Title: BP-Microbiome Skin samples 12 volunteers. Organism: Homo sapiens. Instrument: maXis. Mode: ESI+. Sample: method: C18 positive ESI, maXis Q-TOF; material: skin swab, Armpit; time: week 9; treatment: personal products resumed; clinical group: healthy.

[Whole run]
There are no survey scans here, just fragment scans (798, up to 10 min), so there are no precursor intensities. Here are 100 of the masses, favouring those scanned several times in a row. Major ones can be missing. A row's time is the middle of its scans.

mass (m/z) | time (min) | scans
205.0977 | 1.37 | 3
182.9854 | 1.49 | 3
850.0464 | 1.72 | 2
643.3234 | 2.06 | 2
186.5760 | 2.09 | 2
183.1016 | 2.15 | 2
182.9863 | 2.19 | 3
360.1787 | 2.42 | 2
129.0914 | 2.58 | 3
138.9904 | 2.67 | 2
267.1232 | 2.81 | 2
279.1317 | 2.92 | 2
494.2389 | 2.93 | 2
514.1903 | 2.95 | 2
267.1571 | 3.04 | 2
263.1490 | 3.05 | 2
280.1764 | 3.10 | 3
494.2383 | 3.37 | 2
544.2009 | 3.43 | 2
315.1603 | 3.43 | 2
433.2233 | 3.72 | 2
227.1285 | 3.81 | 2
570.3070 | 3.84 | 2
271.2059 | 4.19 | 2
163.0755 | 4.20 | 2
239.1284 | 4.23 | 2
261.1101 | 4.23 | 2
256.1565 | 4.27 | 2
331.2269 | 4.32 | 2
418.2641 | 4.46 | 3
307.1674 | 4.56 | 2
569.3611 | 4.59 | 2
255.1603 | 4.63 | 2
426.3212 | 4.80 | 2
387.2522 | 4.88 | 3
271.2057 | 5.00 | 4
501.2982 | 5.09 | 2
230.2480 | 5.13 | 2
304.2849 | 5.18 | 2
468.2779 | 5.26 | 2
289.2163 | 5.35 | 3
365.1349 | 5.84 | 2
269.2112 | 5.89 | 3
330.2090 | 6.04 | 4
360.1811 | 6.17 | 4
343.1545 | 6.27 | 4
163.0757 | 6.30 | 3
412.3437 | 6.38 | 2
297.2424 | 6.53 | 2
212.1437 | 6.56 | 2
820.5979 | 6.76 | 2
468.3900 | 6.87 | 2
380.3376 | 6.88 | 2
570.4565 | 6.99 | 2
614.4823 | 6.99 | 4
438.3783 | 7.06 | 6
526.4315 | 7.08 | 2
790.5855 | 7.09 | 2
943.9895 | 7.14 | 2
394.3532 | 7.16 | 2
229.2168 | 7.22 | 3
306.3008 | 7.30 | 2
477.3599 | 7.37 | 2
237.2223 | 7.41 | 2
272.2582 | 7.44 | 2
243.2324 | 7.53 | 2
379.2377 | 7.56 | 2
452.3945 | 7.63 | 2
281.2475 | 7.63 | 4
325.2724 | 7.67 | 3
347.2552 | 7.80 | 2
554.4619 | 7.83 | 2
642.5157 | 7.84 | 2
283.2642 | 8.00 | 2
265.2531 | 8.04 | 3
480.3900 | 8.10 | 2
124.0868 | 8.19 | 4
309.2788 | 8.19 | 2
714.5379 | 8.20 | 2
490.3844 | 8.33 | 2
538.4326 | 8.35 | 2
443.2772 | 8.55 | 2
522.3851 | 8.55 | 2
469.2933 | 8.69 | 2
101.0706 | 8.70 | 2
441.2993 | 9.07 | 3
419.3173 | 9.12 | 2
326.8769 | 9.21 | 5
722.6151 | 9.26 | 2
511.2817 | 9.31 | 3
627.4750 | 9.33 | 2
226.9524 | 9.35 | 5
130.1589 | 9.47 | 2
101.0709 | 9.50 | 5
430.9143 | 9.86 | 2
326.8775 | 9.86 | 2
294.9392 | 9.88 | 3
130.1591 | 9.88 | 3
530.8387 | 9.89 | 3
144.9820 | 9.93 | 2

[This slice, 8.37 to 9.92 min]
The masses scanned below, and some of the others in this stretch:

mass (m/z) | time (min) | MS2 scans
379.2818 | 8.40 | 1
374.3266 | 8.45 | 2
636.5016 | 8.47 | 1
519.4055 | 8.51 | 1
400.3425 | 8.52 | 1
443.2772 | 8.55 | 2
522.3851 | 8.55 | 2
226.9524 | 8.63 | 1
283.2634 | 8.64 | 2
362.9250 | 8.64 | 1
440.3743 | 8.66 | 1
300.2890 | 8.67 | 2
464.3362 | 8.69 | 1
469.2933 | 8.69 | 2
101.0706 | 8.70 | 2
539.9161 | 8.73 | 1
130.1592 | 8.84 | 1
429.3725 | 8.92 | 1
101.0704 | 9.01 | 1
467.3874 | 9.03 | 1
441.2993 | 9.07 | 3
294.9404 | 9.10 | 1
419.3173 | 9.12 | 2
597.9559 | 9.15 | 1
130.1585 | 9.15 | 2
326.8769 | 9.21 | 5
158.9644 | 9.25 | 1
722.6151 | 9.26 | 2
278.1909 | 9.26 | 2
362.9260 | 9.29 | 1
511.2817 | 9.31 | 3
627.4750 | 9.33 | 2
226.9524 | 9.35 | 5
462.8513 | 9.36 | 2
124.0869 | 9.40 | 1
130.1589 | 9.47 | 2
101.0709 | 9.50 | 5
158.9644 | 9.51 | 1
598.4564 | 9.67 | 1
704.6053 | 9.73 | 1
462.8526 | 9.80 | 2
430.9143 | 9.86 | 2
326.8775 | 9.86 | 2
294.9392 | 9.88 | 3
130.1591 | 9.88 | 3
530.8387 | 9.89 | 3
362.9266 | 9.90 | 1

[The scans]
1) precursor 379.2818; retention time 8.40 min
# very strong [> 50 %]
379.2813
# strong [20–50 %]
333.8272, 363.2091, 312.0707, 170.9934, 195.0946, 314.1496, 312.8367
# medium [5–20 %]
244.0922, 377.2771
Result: Ion formula probably C21H40NaO4+. This ion alone may not settle the call. Much of the strong signal is not assigned to this ion.

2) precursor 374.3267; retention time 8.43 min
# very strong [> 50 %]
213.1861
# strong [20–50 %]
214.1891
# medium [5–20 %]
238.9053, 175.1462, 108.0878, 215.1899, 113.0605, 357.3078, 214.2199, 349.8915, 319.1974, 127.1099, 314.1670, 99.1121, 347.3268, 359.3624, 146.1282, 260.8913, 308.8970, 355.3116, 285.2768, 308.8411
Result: Ion formula probably C21H44NO4+.
Peak assignments: 285.2768 C18H37O2+ (C3H7NO2 lost); 213.1861 C13H25O2+; 113.0605 C6H9O2+

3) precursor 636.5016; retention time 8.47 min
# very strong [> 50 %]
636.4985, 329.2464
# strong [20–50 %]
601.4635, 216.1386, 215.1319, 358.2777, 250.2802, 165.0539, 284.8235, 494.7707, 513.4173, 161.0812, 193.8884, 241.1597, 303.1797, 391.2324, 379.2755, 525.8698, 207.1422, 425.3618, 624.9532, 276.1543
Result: Ion formula probably C34H70NO9+. This ion alone may not settle the call.

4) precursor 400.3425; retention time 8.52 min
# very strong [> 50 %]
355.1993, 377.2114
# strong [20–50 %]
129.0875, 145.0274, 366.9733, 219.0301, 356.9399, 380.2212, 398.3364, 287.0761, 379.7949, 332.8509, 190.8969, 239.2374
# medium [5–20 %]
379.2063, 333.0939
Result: Ion formula probably C23H46NO4+. A better scan would help confirm this. Much of the strong signal is not assigned to this ion.

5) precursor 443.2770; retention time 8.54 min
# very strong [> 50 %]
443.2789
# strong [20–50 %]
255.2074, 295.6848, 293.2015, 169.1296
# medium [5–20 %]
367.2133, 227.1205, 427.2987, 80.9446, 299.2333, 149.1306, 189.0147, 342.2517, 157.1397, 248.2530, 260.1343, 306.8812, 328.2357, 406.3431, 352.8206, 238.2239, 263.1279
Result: Ion formula probably C25H40NaO5+. This ion alone may not settle the call.

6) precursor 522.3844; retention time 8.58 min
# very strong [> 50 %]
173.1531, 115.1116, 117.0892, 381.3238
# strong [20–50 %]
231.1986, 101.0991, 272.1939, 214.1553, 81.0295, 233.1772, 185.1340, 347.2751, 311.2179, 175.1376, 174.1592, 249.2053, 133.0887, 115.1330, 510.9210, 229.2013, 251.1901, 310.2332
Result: No formula scored well. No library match.

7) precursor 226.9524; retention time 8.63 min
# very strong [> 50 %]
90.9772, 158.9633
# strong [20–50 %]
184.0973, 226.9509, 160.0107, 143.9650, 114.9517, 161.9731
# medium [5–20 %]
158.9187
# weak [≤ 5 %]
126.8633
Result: Likely salt cluster ion. A better scan would help confirm this.

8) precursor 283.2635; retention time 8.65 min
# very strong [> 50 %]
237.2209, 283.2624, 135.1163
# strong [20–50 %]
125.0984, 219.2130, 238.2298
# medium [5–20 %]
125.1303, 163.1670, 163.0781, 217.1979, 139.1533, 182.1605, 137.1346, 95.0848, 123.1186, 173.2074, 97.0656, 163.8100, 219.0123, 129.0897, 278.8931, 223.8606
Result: Ion formula probably C18H35O2+. Much of the strong signal is not assigned to this ion.

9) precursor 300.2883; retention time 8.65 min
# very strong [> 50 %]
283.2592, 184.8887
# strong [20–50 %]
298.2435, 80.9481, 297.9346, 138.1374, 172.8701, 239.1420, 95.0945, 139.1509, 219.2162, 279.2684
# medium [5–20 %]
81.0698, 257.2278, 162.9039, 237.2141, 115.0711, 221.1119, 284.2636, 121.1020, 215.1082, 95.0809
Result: Ion formula probably C18H38NO2+. A better scan would help confirm this. Much of the strong signal is not assigned to this ion.

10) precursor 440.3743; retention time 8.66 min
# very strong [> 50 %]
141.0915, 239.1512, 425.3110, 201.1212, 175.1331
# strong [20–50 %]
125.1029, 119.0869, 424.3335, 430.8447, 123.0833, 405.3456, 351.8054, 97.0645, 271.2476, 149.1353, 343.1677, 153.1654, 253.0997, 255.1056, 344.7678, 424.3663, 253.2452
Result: Ion formula probably C26H50NO4+. Much of the strong signal is not assigned to this ion.

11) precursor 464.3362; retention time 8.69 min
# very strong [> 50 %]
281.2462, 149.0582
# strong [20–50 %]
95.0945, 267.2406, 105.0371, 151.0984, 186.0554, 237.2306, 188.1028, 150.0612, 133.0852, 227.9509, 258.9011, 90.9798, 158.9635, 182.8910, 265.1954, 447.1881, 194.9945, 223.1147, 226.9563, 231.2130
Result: Ion formula probably C27H46NO5+. Much of the strong signal is not assigned to this ion.

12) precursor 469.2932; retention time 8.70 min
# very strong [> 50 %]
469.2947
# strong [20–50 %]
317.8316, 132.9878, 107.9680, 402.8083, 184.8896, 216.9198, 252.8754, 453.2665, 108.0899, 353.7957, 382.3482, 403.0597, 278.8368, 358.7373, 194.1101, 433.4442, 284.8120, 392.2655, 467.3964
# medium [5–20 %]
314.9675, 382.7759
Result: Ion formula probably C27H42NaO5+. This ion alone may not settle the call. Much of the strong signal is not assigned to this ion.

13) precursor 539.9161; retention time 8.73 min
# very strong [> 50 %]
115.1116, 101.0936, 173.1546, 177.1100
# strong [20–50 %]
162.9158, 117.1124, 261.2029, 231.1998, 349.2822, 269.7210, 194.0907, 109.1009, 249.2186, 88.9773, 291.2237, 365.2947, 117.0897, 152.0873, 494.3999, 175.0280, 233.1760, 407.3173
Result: By mass alone: 173.1546 C10H21O2+, 117.1124 C4H13N4+. No formula scored well. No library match.

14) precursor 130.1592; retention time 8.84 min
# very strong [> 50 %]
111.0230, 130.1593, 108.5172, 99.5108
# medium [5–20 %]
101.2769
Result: Ion formula C8H20N+; adduct and structure open. A better scan would help confirm this. Much of the strong signal is not assigned to this ion.

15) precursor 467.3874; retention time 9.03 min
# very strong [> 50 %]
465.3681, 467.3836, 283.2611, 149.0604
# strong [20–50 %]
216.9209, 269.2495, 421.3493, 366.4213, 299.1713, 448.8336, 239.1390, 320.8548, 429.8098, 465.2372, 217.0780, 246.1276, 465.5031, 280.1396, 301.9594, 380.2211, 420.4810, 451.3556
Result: Ion formula probably C32H51O2+. This spectrum alone may not be enough to confirm it. Much of the strong signal is not assigned to this ion.

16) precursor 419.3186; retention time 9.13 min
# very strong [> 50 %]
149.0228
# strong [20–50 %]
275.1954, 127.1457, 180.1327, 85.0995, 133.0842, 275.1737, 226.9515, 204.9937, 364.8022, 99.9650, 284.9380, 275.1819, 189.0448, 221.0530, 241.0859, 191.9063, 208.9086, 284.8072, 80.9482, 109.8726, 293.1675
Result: Ion formula probably C26H43O4+. A better scan would help confirm this. Much of the strong signal is not assigned to this ion.

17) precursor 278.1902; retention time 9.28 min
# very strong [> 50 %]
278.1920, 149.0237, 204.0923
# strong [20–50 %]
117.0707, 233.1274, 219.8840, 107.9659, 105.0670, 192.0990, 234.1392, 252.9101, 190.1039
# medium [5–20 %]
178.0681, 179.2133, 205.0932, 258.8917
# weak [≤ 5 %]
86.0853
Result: Ion formula probably C20H24N+. A better scan would help confirm this. Much of the strong signal is not assigned to this ion.

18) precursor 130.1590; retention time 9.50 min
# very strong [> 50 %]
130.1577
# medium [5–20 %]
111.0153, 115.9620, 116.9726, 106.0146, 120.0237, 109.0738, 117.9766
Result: Ion formula probably C8H20N+.

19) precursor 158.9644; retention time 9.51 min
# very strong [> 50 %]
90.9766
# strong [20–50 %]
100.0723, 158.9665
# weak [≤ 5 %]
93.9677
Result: Likely salt cluster ion. A better scan would help confirm this.

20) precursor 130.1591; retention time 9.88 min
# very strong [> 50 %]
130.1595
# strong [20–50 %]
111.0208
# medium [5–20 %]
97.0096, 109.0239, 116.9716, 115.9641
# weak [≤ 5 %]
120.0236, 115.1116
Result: Ion formula probably C8H20N+. A better scan would help confirm this.

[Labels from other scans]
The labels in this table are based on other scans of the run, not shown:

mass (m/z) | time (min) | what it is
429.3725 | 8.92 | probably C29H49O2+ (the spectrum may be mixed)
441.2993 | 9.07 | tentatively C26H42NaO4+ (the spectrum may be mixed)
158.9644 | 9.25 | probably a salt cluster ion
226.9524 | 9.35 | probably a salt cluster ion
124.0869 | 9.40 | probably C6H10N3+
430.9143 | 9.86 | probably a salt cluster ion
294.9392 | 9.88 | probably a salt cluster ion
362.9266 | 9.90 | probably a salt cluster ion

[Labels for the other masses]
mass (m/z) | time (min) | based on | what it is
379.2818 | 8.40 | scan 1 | tentatively C21H40NaO4+ (the spectrum may be mixed)
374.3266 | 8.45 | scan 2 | tentatively C21H44NO4+
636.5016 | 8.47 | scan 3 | tentatively C34H70NO9+
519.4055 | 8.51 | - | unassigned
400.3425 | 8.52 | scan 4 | tentatively C23H46NO4+ (the spectrum may be mixed)
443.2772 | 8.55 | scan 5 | tentatively C25H40NaO5+
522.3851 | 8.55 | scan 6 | unassigned
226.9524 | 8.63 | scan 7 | probably a salt cluster ion
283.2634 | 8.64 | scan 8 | tentatively C18H35O2+ (the spectrum may be mixed)
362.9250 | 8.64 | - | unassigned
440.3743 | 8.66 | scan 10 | tentatively C26H50NO4+ (the spectrum may be mixed)
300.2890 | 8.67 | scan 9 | tentatively C18H38NO2+ (the spectrum may be mixed)
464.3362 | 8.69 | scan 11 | tentatively C27H46NO5+ (the spectrum may be mixed)
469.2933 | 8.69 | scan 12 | tentatively C27H42NaO5+ (the spectrum may be mixed)
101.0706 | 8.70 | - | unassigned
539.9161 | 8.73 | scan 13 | unassigned
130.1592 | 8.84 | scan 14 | probably C8H20N+ (the spectrum may be mixed)
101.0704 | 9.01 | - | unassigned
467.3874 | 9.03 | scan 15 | tentatively C32H51O2+ (the spectrum may be mixed)
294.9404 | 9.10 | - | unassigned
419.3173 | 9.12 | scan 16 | tentatively C26H43O4+ (the spectrum may be mixed)
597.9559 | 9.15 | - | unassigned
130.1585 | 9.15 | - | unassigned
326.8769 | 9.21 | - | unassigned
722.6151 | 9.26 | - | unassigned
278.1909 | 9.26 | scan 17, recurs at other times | tentatively C20H24N+ (the spectrum may be mixed) (perhaps background, or a peak's tail)
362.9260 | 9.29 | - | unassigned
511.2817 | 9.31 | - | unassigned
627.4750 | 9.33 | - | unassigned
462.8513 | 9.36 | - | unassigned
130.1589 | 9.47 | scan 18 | tentatively C8H20N+
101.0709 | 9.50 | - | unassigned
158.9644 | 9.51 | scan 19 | probably a salt cluster ion
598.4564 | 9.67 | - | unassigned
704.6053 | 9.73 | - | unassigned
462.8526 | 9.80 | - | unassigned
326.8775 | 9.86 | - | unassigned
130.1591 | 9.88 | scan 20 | tentatively C8H20N+
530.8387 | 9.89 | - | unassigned